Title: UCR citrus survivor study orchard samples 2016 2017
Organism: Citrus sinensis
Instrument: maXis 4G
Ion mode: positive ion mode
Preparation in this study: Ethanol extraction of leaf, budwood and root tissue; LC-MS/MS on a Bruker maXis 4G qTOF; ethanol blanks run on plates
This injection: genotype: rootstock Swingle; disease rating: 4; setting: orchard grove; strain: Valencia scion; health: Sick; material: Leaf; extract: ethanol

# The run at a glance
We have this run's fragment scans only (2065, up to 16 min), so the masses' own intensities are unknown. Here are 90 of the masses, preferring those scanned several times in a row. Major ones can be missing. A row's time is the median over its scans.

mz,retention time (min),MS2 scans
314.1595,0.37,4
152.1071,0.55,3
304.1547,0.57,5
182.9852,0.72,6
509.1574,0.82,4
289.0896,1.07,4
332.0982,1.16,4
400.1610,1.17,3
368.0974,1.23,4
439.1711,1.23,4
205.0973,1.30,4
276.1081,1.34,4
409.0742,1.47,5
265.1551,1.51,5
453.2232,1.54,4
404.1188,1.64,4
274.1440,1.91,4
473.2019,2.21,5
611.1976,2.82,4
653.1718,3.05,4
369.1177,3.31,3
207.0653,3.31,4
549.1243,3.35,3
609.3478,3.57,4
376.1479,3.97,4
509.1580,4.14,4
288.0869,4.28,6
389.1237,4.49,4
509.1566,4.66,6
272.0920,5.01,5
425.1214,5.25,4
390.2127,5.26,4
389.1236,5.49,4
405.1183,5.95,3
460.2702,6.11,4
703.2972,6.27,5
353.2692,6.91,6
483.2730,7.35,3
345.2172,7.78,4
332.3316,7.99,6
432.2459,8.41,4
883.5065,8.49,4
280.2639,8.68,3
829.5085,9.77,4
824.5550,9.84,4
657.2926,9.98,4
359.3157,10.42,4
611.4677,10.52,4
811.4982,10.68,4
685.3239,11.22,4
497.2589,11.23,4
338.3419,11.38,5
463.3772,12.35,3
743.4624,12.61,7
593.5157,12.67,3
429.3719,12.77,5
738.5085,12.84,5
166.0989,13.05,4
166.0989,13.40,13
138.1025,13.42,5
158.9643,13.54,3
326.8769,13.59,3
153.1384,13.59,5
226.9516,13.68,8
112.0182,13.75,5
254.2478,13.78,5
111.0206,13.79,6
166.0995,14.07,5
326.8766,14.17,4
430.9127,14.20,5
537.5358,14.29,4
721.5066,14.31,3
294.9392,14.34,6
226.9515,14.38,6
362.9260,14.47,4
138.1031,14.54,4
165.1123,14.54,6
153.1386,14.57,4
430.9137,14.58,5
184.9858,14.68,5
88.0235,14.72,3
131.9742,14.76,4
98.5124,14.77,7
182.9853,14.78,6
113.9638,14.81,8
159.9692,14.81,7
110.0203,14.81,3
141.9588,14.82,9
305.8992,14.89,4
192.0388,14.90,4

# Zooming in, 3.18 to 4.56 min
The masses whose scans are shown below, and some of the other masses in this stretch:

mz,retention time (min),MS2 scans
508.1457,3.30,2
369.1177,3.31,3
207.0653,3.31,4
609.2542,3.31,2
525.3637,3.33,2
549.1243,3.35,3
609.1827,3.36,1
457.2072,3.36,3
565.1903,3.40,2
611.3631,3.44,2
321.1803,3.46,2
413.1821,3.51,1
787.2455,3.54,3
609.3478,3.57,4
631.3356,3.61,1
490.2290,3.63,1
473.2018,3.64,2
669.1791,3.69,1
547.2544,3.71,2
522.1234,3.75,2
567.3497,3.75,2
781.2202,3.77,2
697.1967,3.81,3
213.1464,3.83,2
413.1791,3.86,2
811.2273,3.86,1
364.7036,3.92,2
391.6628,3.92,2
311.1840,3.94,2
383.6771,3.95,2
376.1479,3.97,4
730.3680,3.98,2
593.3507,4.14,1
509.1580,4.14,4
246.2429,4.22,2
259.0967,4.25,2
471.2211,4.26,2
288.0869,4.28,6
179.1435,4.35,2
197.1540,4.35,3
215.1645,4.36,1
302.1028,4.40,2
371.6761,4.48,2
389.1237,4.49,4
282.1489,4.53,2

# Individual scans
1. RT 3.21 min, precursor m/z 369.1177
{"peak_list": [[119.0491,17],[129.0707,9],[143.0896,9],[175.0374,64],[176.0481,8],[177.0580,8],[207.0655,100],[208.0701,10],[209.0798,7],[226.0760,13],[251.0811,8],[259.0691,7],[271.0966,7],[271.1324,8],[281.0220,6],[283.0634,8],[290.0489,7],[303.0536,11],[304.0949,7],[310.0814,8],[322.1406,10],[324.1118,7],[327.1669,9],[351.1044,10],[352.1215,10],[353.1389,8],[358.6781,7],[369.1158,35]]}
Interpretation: C17H21O9+; most likely C17H20O9 as [M+H]+. No structure assigned. (p = 0.93).
Peak assignments:
119.0491 = C8H7O+
129.0707 = C10H9+
175.0374 = C10H7O3+
207.0655 = C11H11O4+
209.0798 = C11H13O4+
271.0966 = C16H15O4+
351.1044 = C17H19O8+ loss of H2O
369.1158 = precursor

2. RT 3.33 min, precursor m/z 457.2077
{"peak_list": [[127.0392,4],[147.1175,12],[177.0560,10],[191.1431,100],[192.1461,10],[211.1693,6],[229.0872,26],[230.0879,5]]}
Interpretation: Ion formula C22H33O10+; adduct and structure open. (p = 0.93).
Peak assignments:
127.0392 = C6H7O3+
147.1175 = C11H15+
191.1431 = C13H19O+
211.1693 = C13H23O2+
229.0872 = C14H13O3+

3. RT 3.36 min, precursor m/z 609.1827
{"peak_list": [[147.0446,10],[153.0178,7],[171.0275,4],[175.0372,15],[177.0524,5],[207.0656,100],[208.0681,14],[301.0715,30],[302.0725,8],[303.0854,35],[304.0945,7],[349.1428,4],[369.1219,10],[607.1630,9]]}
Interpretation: Ion formula C28H33O15+; adduct and structure open. (p = 0.97).
Peak assignments:
147.0446 = C9H7O2+
153.0178 = C7H5O4+
171.0275 = C7H7O5+
175.0372 = C10H7O3+
207.0656 = C11H11O4+
301.0715 = C16H13O6+
303.0854 = C16H15O6+
349.1428 = C22H21O4+

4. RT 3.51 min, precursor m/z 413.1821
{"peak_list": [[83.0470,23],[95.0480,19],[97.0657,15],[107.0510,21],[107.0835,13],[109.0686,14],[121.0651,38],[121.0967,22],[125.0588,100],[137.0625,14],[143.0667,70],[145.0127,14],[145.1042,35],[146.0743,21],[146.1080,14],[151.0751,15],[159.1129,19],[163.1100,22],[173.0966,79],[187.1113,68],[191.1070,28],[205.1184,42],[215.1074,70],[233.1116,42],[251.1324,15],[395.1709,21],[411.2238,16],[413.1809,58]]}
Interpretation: Ion formula C20H29O9+; adduct and structure open. (p = 1.00).
Peak assignments:
95.0480 = C6H7O+
97.0657 = C6H9O+
121.0651 = C8H9O+
125.0588 = C7H9O2+
145.0127 = C5H5O5+
151.0751 = C9H11O2+
163.1100 = C11H15O+
173.0966 = C12H13O+
187.1113 = C13H15O+
191.1070 = C12H15O2+
215.1074 = C14H15O2+
395.1709 = C20H27O8+ loss of H2O
413.1809 = precursor

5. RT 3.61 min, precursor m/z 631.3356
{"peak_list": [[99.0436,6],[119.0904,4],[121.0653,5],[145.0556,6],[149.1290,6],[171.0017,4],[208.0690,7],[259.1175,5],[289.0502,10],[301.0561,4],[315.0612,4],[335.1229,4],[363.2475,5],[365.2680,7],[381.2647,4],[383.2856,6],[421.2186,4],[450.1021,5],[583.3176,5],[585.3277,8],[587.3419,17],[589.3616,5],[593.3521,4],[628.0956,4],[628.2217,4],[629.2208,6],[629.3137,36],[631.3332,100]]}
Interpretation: Losses from the precursor: CO2 to 587.3419, CH2O2 to 585.3277. No confident formula. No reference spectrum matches.

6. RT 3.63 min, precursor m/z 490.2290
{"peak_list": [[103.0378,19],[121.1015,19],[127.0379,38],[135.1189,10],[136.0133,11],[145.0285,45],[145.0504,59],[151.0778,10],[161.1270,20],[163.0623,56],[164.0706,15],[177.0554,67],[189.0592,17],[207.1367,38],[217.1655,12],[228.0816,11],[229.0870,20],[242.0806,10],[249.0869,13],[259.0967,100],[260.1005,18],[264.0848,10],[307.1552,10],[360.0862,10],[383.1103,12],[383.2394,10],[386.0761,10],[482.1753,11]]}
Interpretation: Tentative composition C22H36NO11+. This ion alone may not settle the call. (p = 0.81).
Peak assignments:
103.0378 = C4H7O3+
121.1015 = C9H13+
127.0379 = C6H7O3+
145.0285 = C9H5O2+
145.0504 = C6H9O4+
164.0706 = C9H10NO2+
177.0554 = C10H9O3+
207.1367 = C13H19O2+
228.0816 = C17H10N+
229.0870 = C14H13O3+
242.0806 = C14H12NO3+
259.0967 = C15H15O4+
264.0848 = C13H14NO5+
307.1552 = C17H23O5+
383.2394 = C21H35O6+

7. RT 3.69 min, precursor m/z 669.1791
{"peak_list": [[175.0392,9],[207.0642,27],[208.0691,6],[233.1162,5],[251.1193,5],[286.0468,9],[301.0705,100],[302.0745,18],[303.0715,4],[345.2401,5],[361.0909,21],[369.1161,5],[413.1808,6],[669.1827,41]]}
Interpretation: C33H33O15+; most likely C33H32O15 as [M+H]+. No structure assigned. (p = 0.92). Likely class: Flavonoids.
Structure candidates for C33H32O15 [M+H]+, most likely first:
COc1cc(-c2cc(=O)c3c(O)cc(OC4OC(COC(=O)C=Cc5cc(OC)c(O)c(OC)c5)C(O)C(O)C4O)cc3o2)ccc1O (in silico) (0.15)
COc1cc(C=CC(=O)OCC2OC(Oc3cc4oc(-c5ccc(O)cc5)cc(=O)c4c(O)c3OC)C(O)C(O)C2O)cc(OC)c1O (0.07)
none of these (0.78)
Peak assignments:
175.0392 = C10H7O3+
207.0642 = C11H11O4+
233.1162 = C14H17O3+
301.0705 = C16H13O6+
303.0715 = C12H15O9+
361.0909 = C18H17O8+
369.1161 = C17H21O9+
669.1827 = precursor

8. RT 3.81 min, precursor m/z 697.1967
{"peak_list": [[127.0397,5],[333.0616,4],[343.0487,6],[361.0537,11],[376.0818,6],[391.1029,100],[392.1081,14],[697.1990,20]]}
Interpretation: C31H37O18+; most likely C31H36O18 as [M+H]+. No structure assigned. (p = 0.94).
Structure candidates for C31H36O18 [M+H]+, most likely first:
COc1cc(-c2oc3c(OC)c(O)c(OC)c(OC)c3c(=O)c2OC2OC(COC(=O)CC(C)(O)CC(=O)O)C(O)C(O)C2O)ccc1O (0.26)
none of these (0.74)
Peak assignments:
127.0397 = C6H7O3+
333.0616 = C16H13O8+
343.0487 = C10H15O13+
361.0537 = C17H13O9+
391.1029 = C19H19O9+
697.1990 = precursor

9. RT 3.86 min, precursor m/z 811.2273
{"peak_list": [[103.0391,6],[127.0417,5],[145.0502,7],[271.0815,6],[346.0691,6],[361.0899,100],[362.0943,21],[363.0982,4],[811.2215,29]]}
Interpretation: Tentative composition C36H43O21+. (p = 0.80).
Peak assignments:
103.0391 = C4H7O3+
145.0502 = C6H9O4+
271.0815 = C12H15O7+
361.0899 = C18H17O8+
811.2215 = precursor

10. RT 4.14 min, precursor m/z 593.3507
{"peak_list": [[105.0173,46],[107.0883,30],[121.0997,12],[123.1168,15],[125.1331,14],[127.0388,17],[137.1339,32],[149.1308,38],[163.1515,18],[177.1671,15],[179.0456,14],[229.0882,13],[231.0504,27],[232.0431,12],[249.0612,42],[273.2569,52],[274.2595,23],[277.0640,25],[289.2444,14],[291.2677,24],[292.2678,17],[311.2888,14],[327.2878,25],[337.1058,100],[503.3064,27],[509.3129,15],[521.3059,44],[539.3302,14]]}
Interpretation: By mass alone: 125.1331 C9H17+, 123.1168 C9H15+, 105.0173 C3H5O4+. No confident formula. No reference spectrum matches.

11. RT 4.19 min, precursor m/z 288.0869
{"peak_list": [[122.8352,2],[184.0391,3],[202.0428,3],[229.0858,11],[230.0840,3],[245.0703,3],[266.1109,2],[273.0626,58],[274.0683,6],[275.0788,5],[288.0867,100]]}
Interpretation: C15H14NO5+; most likely C15H13NO5 as [M+H]+. No structure assigned. (p = 0.92).
Peak assignments:
184.0391 = C11H6NO2+
229.0858 = C14H13O3+ loss of CHNO2
288.0867 = precursor

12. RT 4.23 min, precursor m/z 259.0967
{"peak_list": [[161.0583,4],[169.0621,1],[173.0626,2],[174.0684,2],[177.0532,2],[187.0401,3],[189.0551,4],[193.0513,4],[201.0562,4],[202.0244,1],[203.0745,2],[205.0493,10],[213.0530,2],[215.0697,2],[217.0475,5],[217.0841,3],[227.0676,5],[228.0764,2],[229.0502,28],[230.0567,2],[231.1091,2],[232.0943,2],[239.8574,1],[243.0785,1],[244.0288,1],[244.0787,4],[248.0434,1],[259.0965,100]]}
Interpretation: C15H15O4+; most likely C15H14O4 as [M+H]+. No structure assigned. (p = 0.87).
Structure candidates for C15H14O4 [M+H]+, most likely first:
Xanthoxyletin, COc1c2c(cc3oc(=O)ccc13)OC(C)(C)C=C2 (0.24)
5-Methoxyseselin, COc1cc2c(c3oc(=O)ccc13)C=CC(C)(C)O2 (0.07)
none of these (0.69)
Peak assignments:
161.0583 = C10H9O2+ loss of C5H6O2
177.0532 = C10H9O3+ loss of C5H6O
187.0401 = C11H7O3+ loss of C4H8O
189.0551 = C11H9O3+ loss of C4H6O
205.0493 = C11H9O4+ loss of C4H6
213.0530 = C13H9O3+ loss of C2H6O
215.0697 = C13H11O3+ loss of C2H4O
217.0475 = C12H9O4+ loss of C3H6
217.0841 = C13H13O3+ loss of C2H2O
229.0502 = C13H9O4+ loss of C2H6
259.0965 = precursor

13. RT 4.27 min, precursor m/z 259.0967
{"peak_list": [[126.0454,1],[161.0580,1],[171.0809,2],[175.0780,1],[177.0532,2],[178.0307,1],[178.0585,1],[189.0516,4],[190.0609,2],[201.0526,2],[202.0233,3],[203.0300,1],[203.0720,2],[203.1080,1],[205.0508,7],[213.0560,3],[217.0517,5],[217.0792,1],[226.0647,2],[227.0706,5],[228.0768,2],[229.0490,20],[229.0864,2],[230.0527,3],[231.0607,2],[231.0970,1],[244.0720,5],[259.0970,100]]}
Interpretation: C15H15O4+; most likely C15H14O4 as [M+H]+. No structure assigned. (p = 0.87).
Structure candidates for C15H14O4 [M+H]+, most likely first:
Xanthoxyletin, COc1c2c(cc3oc(=O)ccc13)OC(C)(C)C=C2 (0.24)
5-Methoxyseselin, COc1cc2c(c3oc(=O)ccc13)C=CC(C)(C)O2 (0.07)
none of these (0.69)
Peak assignments:
161.0580 = C10H9O2+ loss of C5H6O2
171.0809 = C12H11O+ loss of C3H4O3
177.0532 = C10H9O3+ loss of C5H6O
201.0526 = C12H9O3+ loss of C3H6O
203.1080 = C13H15O2+ loss of C2O2
205.0508 = C11H9O4+ loss of C4H6
213.0560 = C13H9O3+ loss of C2H6O
227.0706 = C14H11O3+ loss of CH4O
229.0490 = C13H9O4+ loss of C2H6
229.0864 = C14H13O3+ loss of CH2O
259.0970 = precursor

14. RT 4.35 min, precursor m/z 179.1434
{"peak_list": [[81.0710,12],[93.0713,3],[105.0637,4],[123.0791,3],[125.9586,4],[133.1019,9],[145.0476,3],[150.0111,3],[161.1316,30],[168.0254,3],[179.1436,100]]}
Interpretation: C12H19O+; most likely C12H18O as [M+H]+. No structure assigned. (p = 0.90).
Structure candidates for C12H18O [M+H]+, most likely first:
2-cyclohexylidenecyclohexan-1-one, O=C1CCCCC1=C1CCCCC1 (0.28)
tetracyclo[6.2.1.13,6.02,7]dodecan-2-ol, OC12C3CCC(C3)C1C1CCC2C1 (0.05)
none of these (0.67)
Peak assignments:
81.0710 = C6H9+ loss of C6H10O
123.0791 = C8H11O+ loss of C4H8
133.1019 = C10H13+ loss of C2H6O
161.1316 = C12H17+ loss of H2O
179.1436 = precursor

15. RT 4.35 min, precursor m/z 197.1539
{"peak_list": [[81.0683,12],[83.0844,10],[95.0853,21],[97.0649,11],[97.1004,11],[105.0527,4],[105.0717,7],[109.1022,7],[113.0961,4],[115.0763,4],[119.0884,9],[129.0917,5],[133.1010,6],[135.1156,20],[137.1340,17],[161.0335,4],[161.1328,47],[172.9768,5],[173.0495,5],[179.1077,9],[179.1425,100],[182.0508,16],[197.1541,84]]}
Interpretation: Ion formula C12H21O2+; adduct and structure open. (p = 1.00).
Peak assignments:
81.0683 = C6H9+
83.0844 = C6H11+
95.0853 = C7H11+
97.0649 = C6H9O+
97.1004 = C7H13+
109.1022 = C8H13+ loss of C4H8O2
113.0961 = C7H13O+ loss of C5H8O
115.0763 = C6H11O2+ loss of C6H10
129.0917 = C7H13O2+ loss of C5H8
133.1010 = C10H13+
135.1156 = C10H15+ loss of C2H6O2
161.1328 = C12H17+ loss of 2 H2O
179.1425 = C12H19O+ loss of H2O
197.1541 = precursor

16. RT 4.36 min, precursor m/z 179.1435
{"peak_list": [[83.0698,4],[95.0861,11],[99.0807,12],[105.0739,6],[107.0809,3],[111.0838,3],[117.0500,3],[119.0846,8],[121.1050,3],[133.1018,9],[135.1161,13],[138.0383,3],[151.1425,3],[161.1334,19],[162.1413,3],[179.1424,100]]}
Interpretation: Ion formula C12H19O+; adduct and structure open. (p = 0.99).
Peak assignments:
95.0861 = C7H11+ loss of C5H8O
99.0807 = C6H11O+ loss of C6H8
119.0846 = C9H11+ loss of C3H8O
133.1018 = C10H13+ loss of C2H6O
135.1161 = C10H15+ loss of C2H4O
161.1334 = C12H17+ loss of H2O
179.1424 = precursor

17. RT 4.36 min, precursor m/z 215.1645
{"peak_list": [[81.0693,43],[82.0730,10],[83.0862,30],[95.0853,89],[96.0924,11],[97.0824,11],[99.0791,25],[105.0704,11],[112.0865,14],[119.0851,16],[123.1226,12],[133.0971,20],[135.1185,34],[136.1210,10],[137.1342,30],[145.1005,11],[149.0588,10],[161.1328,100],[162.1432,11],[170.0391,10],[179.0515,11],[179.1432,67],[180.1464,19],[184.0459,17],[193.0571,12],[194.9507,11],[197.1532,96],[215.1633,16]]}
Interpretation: C12H23O3+; most likely C12H22O3 as [M+H]+. No structure assigned. (p = 0.94).
Peak assignments:
81.0693 = C6H9+
83.0862 = C6H11+
95.0853 = C7H11+
99.0791 = C6H11O+
105.0704 = C8H9+
119.0851 = C9H11+
145.1005 = C11H13+
161.1328 = C12H17+ loss of 3 H2O
179.1432 = C12H19O+ loss of 2 H2O
197.1532 = C12H21O2+ loss of H2O
215.1633 = precursor

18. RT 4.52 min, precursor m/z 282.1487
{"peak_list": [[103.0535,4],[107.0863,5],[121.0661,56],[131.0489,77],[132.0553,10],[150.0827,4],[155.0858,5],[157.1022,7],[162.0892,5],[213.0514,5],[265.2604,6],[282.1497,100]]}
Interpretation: Ion formula C18H20NO2+; adduct and structure open. (p = 1.00). Likely class: Cinnamic acids and derivatives.
Peak assignments:
103.0535 = C8H7+
107.0863 = C8H11+
121.0661 = C8H9O+
131.0489 = C9H7O+
155.0858 = C12H11+
157.1022 = C12H13+
282.1497 = precursor

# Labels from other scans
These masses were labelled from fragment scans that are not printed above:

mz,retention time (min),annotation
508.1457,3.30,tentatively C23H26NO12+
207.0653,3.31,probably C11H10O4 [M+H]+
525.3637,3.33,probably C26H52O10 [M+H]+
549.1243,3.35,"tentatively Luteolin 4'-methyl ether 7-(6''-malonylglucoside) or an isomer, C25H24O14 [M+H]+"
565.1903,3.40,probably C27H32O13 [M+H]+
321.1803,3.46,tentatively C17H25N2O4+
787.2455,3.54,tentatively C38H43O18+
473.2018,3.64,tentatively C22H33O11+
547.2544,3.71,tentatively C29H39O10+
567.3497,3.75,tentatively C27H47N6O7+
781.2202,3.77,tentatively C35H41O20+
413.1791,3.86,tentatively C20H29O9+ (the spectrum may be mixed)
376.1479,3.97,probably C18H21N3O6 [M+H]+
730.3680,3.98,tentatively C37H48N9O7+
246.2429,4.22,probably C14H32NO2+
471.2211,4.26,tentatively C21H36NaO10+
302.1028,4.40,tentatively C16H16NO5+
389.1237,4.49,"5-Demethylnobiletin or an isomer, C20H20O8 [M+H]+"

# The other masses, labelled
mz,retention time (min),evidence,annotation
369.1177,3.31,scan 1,probably C17H20O9 [M+H]+
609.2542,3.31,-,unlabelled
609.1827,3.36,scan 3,C28H33O15+
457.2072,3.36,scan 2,C22H33O10+
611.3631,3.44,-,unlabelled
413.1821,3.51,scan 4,C20H29O9+
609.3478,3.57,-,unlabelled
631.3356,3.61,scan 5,unlabelled
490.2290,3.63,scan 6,tentatively C22H36NO11+
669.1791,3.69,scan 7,probably C33H32O15 [M+H]+
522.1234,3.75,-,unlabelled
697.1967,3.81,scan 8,probably C31H36O18 [M+H]+
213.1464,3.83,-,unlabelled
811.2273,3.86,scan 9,tentatively C36H43O21+
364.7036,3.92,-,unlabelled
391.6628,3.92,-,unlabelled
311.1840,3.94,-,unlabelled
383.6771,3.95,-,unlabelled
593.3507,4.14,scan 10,unlabelled
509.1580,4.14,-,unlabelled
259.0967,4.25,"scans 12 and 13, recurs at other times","probably C15H14O4 [M+H]+ (perhaps background, or a peak's tail)"
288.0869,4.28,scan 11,probably C15H13NO5 [M+H]+
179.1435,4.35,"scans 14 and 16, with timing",probably [M+H-2H2O]+ of the molecule that gives 215.1645 (C12H22O3)
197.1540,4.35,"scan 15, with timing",probably [M+H-H2O]+ of the molecule that gives 215.1645 (C12H22O3)
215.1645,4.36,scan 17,probably C12H22O3 [M+H]+
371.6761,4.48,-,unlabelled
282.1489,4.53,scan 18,C18H20NO2+

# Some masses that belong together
- At 4.36 min, 3 masses probably come from one molecule, C12H22O3: 215.1645 [M+H]+, 197.1540 [M+H-H2O]+ and 179.1435 [M+H-2H2O]+.